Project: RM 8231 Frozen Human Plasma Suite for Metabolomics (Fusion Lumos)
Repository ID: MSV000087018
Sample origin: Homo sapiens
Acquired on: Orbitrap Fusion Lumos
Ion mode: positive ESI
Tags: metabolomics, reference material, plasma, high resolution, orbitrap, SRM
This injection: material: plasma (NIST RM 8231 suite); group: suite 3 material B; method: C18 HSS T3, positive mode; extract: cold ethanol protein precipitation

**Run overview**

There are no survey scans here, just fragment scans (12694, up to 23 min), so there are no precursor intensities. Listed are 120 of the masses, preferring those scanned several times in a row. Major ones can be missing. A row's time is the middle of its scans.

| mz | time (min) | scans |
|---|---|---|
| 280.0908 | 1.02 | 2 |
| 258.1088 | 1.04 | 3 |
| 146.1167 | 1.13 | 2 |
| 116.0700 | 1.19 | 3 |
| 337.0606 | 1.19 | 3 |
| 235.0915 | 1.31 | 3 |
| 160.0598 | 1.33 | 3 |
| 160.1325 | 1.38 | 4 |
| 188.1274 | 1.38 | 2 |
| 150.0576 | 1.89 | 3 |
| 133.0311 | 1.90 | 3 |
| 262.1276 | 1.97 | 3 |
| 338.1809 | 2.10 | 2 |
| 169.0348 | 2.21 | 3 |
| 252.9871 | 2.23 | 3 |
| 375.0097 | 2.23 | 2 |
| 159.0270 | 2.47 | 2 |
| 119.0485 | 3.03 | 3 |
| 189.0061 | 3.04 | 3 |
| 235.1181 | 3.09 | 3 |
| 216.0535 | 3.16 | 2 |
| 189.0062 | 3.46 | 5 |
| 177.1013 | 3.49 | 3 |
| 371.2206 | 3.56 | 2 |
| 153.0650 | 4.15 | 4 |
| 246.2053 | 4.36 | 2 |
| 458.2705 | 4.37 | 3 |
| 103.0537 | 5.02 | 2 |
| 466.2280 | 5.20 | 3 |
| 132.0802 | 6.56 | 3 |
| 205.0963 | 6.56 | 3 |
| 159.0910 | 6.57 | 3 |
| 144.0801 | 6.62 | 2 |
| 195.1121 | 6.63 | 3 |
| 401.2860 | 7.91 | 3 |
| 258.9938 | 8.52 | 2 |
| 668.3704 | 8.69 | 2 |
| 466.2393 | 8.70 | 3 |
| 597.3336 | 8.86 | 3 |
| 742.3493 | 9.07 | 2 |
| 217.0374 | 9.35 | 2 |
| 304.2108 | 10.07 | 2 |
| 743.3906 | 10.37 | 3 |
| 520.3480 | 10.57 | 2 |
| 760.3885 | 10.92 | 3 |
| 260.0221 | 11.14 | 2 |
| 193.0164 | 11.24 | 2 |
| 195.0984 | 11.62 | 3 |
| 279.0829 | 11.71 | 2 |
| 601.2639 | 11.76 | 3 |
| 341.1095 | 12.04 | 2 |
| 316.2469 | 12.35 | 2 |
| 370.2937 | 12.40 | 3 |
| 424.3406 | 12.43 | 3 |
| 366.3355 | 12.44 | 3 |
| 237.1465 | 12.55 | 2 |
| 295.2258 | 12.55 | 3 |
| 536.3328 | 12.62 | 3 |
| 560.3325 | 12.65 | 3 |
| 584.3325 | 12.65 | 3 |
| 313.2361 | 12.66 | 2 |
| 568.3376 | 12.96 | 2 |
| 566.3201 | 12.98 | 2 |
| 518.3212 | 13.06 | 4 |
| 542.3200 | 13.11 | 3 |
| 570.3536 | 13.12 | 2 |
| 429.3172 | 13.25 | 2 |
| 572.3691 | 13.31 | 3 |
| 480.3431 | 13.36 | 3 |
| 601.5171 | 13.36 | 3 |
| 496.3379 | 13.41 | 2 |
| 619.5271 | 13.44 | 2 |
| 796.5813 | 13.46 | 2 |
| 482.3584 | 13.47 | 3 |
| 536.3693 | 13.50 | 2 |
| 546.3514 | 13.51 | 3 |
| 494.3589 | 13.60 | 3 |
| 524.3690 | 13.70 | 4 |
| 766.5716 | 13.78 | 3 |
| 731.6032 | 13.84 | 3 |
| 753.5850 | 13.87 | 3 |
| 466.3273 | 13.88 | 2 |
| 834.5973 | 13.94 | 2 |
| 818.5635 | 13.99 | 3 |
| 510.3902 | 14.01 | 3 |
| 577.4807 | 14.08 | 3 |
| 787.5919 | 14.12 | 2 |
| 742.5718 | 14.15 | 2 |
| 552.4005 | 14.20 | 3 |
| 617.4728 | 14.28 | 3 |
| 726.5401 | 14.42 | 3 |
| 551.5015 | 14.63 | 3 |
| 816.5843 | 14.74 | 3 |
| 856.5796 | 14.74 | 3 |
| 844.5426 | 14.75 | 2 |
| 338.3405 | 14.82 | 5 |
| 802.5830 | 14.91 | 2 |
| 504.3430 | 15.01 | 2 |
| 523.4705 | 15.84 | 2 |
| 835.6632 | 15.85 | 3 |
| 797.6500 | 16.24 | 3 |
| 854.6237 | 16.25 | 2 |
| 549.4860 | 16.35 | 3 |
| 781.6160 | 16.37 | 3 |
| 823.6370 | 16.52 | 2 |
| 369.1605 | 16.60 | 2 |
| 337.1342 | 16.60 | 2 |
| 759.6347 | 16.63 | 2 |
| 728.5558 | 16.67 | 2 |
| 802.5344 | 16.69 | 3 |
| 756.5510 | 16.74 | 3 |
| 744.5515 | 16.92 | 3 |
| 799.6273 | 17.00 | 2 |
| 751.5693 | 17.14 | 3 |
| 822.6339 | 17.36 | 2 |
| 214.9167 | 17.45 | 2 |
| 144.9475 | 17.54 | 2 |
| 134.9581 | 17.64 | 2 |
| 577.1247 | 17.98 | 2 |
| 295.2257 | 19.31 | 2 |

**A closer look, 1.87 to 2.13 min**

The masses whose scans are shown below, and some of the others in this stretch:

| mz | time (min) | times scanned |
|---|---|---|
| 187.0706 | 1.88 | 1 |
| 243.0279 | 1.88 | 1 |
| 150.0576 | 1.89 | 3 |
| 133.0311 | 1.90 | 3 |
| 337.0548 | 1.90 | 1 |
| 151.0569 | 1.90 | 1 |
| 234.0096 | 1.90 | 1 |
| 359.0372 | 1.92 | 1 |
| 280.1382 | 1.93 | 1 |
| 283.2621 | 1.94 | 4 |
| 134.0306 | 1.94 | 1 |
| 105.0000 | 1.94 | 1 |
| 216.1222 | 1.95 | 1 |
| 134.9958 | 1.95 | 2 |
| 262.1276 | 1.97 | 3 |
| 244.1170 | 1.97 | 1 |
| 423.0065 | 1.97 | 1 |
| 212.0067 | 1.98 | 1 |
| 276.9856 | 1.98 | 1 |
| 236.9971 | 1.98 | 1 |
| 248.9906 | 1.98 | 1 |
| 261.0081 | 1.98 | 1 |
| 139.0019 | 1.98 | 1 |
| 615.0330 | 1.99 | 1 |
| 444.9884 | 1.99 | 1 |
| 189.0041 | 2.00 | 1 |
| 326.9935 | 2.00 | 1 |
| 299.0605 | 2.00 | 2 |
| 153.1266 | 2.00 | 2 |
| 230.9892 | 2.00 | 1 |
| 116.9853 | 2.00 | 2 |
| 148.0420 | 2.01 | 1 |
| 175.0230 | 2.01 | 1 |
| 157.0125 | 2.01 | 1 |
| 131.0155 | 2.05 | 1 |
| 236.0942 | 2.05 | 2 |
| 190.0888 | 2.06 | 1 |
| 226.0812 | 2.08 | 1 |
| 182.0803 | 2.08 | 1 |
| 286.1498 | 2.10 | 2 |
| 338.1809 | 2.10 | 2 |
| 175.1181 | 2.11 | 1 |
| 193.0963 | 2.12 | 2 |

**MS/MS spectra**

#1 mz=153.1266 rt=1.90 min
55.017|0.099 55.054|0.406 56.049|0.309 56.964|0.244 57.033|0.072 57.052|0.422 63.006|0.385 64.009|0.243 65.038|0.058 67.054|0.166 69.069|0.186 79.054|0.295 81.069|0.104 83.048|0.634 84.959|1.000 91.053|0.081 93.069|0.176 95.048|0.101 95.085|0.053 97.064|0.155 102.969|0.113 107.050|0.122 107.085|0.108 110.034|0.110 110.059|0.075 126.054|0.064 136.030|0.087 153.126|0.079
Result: Ion formula probably C10H17O+. Much of the strong signal is not assigned to this ion.

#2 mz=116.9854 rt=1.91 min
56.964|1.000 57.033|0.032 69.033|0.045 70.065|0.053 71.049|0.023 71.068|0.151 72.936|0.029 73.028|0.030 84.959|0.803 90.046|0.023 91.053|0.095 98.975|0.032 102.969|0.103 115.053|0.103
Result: Reads as inorganic or metal-containing ion. (p = 0.80)

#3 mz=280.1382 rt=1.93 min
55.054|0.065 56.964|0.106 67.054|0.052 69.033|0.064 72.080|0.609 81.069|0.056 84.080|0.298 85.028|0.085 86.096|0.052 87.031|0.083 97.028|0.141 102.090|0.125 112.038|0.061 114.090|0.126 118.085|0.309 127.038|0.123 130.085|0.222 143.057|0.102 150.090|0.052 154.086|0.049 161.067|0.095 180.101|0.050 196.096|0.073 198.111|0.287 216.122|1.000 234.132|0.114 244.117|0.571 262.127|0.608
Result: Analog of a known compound (CC(C)(C)C(N)C(=O)OCC(=O)C(O)C(O)C(O)CO); mass difference -14.0157, -CH2. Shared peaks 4, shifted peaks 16. Ion C11H22NO7+, neutral C11H21NO7. Suggests one CH2 fewer (demethylated form or lower homolog). The formula is firmer than the structure.
Peaks: 262.127 C11H20NO6+ loss of H2O; 244.117 C11H18NO5+ loss of 2 H2O; 234.132 C10H20NO5+ loss of CH2O2; 216.122 C10H18NO4+ loss of CH2O2 + H2O; 198.111 C10H16NO3+; 196.096 C10H14NO3+; 154.086 C8H12NO2+; 150.090 C9H12NO+; 130.085 C6H12NO2+; 118.085 C5H12NO2+; 114.090 C6H12NO+; 102.090 C5H12NO+; 97.028 C5H5O2+; 86.096 C5H12N+; 85.028 C4H5O2+; 84.080 C5H10N+; 72.080 C4H10N+; 55.054 C4H7+

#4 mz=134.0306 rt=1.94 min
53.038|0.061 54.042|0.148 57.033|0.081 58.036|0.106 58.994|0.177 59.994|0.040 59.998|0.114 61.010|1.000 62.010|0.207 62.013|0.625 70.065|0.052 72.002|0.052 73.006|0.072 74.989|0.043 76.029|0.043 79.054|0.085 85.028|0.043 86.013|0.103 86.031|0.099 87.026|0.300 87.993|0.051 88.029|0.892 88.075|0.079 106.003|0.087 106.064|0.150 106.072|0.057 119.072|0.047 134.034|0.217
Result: By mass alone: 57.033 C3H5O+. No formula scored well. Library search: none.

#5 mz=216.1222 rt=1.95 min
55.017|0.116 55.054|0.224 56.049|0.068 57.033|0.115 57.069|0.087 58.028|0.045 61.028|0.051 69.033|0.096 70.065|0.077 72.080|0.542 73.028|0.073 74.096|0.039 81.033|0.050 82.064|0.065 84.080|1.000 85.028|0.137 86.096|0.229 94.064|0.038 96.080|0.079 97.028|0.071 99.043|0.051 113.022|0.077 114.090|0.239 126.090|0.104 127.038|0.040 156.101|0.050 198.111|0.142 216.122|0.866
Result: Composition C10H18NO4+; not identified further. (p = 0.99).
Peaks: 216.122 precursor; 198.111 C10H16NO3+ loss of H2O; 156.101 C8H14NO2+ loss of C2H4O2; 126.090 C7H12NO+ loss of C3H6O3; 114.090 C6H12NO+; 113.022 C5H5O3+; 99.043 C5H7O2+; 97.028 C5H5O2+; 96.080 C6H10N+; 86.096 C5H12N+; 85.028 C4H5O2+; 84.080 C5H10N+; 82.064 C5H8N+; 81.033 C5H5O+; 73.028 C3H5O2+; 72.080 C4H10N+; 70.065 C4H8N+; 69.033 C4H5O+; 61.028 C2H5O2+; 58.028 C2H4NO+; 57.069 C4H9+; 57.033 C3H5O+; 56.049 C3H6N+; 55.054 C4H7+; 55.017 C3H3O+

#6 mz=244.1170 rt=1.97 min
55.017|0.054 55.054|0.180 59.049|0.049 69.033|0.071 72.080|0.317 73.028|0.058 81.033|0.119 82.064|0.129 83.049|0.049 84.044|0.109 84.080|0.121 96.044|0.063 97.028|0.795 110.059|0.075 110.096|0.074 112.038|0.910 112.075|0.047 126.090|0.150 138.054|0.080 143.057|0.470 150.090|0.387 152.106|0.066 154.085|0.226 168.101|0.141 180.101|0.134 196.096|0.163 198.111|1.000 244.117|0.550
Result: Composition C11H18NO5+; not identified further. (p = 0.98). Class: Carboxylic acids and derivatives.
Peaks: 244.117 precursor; 198.111 C10H16NO3+ loss of CH2O2; 196.096 C10H14NO3+ loss of CH4O2; 180.101 C10H14NO2+ loss of CH2O2 + H2O; 168.101 C9H14NO2+ loss of C2H4O3; 154.085 C8H12NO2+ loss of C3H6O3; 152.106 C9H14NO+ loss of C2H4O4; 150.090 C9H12NO+ loss of C2H6O4; 138.054 C7H8NO2+; 126.090 C7H12NO+; 112.075 C6H10NO+; 112.038 C5H6NO2+; 110.096 C7H12N+; 110.059 C6H8NO+; 97.028 C5H5O2+; 96.044 C5H6NO+; 84.080 C5H10N+; 84.044 C4H6NO+; 83.049 C5H7O+; 82.064 C5H8N+; 81.033 C5H5O+; 73.028 C3H5O2+; 72.080 C4H10N+; 69.033 C4H5O+; 59.049 C3H7O+; 55.054 C4H7+; 55.017 C3H3O+

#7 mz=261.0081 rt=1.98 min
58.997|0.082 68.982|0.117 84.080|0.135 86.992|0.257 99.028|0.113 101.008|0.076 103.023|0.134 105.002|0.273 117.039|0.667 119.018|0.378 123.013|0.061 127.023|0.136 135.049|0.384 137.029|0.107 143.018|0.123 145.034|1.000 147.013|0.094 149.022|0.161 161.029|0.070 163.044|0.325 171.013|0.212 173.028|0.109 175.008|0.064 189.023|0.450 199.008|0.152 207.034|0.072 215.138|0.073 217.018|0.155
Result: Mass differences fit CO2 to 217.018. No formula scored well. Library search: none.

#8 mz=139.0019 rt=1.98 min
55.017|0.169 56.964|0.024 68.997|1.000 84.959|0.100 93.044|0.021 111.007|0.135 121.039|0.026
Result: Composition C6H3O4+; not identified further. (p = 1.00).
Peaks: 111.007 C5H3O3+ loss of CO; 68.997 C3HO2+ loss of C3H2O2; 55.017 C3H3O+ loss of C3O3
Structure candidates for C6H4O5 [M+H-H2O]+, most likely first: 2-hydroxy-6-oxopyran-4-carboxylic acid, O=C(O)c1cc(O)oc(=O)c1 5%; 4-hydroxy-6-oxopyran-3-carboxylic acid, O=C(O)c1coc(=O)cc1O 5%; 4-hydroxy-6-oxopyran-2-carboxylic acid, O=C(O)c1cc(O)cc(=O)o1 4%; something else 86%

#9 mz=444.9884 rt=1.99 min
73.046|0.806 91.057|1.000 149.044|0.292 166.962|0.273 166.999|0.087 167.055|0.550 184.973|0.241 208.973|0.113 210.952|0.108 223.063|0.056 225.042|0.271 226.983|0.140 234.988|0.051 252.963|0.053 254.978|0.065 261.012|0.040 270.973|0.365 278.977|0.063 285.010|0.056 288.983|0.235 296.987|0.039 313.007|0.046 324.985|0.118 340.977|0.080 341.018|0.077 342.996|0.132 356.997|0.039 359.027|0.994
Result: Reads as siloxane background ion. (p = 0.95)

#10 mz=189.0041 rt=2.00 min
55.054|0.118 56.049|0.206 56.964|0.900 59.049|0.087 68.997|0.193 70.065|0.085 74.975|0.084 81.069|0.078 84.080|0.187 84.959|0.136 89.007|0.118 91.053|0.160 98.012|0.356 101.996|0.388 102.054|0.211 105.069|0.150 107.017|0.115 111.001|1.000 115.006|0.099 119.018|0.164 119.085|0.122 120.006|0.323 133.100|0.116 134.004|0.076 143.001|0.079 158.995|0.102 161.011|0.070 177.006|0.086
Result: By mass alone: 56.049 C3H6N+. No formula scored well. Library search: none.

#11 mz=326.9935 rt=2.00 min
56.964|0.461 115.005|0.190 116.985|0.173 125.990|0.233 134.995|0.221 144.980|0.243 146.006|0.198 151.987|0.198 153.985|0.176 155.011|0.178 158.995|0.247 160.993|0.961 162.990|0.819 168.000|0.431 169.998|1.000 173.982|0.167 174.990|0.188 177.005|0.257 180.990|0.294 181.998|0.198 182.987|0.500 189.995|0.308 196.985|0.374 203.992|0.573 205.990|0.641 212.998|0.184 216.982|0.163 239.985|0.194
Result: Reads as metal adduct ion. (p = 0.51)

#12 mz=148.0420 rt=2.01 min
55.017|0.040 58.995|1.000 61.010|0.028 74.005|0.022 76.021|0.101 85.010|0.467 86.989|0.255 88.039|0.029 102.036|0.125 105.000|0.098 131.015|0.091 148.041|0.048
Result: Composition C5H10NO2S+; not identified further. (p = 1.00). Class: Carboxylic acids and derivatives.
Peaks: 148.041 precursor; 131.015 C5H7O2S+ loss of NH3; 105.000 C3H5O2S+ loss of C2H5N; 102.036 C4H8NS+ loss of CH2O2; 86.989 C3H3OS+ loss of C2H7NO; 85.010 C4H5S+ loss of CH5NO2; 76.021 C2H6NS+ loss of C3H4O2; 58.995 C2H3S+ loss of C3H7NO2; 55.017 C3H3O+ loss of C2H7NOS

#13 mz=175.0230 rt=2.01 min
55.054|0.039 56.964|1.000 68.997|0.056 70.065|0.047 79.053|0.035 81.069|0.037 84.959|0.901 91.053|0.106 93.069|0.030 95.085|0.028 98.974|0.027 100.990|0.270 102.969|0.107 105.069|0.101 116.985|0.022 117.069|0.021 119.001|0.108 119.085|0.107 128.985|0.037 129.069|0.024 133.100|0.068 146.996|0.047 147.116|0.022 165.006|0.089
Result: Composition C6H7O6+; not identified further. Another ion of the same compound would help confirm this. Much of the strong signal is not assigned to this ion.

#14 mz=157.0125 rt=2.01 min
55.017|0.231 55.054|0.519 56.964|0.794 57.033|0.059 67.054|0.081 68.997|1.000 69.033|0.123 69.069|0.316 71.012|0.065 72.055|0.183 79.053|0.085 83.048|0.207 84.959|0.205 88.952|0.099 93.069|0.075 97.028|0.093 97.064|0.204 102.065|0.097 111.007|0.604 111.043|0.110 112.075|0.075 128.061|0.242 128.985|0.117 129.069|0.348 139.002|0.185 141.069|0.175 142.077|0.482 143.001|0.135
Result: Ion C6H5O5+, likely [M+H]+ of C6H4O5; structure open. Much of the strong signal is not assigned to this ion.

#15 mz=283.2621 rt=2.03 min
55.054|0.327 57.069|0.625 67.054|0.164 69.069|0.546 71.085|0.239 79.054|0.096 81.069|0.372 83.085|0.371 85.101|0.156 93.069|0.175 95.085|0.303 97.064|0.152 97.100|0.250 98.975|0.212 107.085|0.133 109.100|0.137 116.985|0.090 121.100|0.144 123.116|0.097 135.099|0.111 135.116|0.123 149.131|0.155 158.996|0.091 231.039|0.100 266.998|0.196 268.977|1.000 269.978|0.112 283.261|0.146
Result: Composition C18H35O2+; not identified further. (p = 1.00). Class: Fatty Acyls.
Peaks: 283.261 precursor; 149.131 C11H17+; 135.116 C10H15+; 123.116 C9H15+; 121.100 C9H13+; 109.100 C8H13+; 107.085 C8H11+; 97.100 C7H13+; 97.064 C6H9O+; 95.085 C7H11+; 93.069 C7H9+; 85.101 C6H13+; 83.085 C6H11+; 81.069 C6H9+; 79.054 C6H7+; 71.085 C5H11+; 69.069 C5H9+; 67.054 C5H7+; 57.069 C4H9+; 55.054 C4H7+

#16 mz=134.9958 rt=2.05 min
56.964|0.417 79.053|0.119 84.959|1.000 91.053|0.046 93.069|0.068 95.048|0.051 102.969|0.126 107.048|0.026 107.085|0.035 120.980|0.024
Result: Probably not a sample metabolite as such: calcium adduct ion, CaC2H7O4+. (p = 0.78)

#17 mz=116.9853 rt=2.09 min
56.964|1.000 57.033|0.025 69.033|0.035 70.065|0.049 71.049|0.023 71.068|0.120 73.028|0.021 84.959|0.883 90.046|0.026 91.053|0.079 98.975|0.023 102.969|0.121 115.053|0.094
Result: Reads as inorganic or metal-containing ion. (p = 0.80)

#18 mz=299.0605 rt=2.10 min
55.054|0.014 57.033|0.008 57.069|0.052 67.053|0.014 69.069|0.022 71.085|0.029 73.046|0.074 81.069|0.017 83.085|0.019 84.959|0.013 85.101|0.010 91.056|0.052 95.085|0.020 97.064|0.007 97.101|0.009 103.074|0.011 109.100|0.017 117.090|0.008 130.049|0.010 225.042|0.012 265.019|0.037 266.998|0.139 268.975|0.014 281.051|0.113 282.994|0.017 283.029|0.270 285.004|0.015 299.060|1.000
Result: By mass alone: 95.085 C7H11+, 83.085 C6H11+, 81.069 C6H9+, 71.085 C5H11+, 69.069 C5H9+, 67.053 C5H7+, 57.069 C4H9+, 55.054 C4H7+. No formula scored well. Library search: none.

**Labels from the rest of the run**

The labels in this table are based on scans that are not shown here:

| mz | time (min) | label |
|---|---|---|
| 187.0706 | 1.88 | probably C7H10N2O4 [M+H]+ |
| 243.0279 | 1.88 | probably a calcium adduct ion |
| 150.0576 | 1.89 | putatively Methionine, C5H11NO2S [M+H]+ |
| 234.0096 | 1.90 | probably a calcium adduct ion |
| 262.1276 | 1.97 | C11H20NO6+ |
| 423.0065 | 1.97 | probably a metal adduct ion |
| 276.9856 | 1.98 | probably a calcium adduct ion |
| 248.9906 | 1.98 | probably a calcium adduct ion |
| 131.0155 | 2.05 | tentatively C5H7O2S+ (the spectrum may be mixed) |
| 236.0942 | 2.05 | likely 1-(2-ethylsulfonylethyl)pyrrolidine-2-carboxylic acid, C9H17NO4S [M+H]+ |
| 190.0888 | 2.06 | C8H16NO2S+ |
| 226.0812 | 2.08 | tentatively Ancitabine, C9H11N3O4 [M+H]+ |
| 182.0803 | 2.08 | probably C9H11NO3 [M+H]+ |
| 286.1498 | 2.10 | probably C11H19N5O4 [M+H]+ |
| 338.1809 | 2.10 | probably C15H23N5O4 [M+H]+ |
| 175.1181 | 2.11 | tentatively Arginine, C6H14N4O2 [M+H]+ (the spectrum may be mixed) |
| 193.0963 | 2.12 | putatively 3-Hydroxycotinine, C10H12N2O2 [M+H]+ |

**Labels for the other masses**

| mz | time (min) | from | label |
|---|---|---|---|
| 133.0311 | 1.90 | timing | probably [M+H-NH3]+ of the molecule that gives 150.0576 (putatively Methionine) |
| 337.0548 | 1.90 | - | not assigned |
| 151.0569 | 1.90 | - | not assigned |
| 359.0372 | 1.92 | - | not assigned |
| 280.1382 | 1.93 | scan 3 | C11H22NO7+ |
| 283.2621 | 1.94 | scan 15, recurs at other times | C18H35O2+ (perhaps background, or a peak's tail) |
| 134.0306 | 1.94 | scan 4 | not assigned |
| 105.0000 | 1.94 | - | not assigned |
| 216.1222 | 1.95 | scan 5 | C10H18NO4+ |
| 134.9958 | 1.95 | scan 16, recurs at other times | probably a calcium adduct ion (perhaps background, or a peak's tail) |
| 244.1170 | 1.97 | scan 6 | C11H18NO5+ |
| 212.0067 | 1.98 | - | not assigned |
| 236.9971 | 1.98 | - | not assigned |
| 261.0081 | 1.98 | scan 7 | not assigned |
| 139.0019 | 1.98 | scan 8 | C6H3O4+ |
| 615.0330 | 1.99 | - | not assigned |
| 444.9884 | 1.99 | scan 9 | probably a siloxane background ion |
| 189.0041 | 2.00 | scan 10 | not assigned |
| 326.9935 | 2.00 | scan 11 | probably a metal adduct ion |
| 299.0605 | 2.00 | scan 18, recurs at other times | not assigned (perhaps background, or a peak's tail) |
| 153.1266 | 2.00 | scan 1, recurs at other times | tentatively C10H17O+ (the spectrum may be mixed) (perhaps background, or a peak's tail) |
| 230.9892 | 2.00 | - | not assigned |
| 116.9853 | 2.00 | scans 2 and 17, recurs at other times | probably an inorganic or metal-containing ion (perhaps background, or a peak's tail) |
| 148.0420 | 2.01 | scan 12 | C5H10NO2S+ |
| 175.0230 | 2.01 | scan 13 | probably C6H7O6+ (the spectrum may be mixed) |
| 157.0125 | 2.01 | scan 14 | probably C6H4O5 [M+H]+ (the spectrum may be mixed) |

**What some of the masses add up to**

- At 1.89 min, 2 masses probably come from one molecule, putatively Methionine (C5H11NO2S): 150.0576 [M+H]+ and 133.0311 [M+H-NH3]+.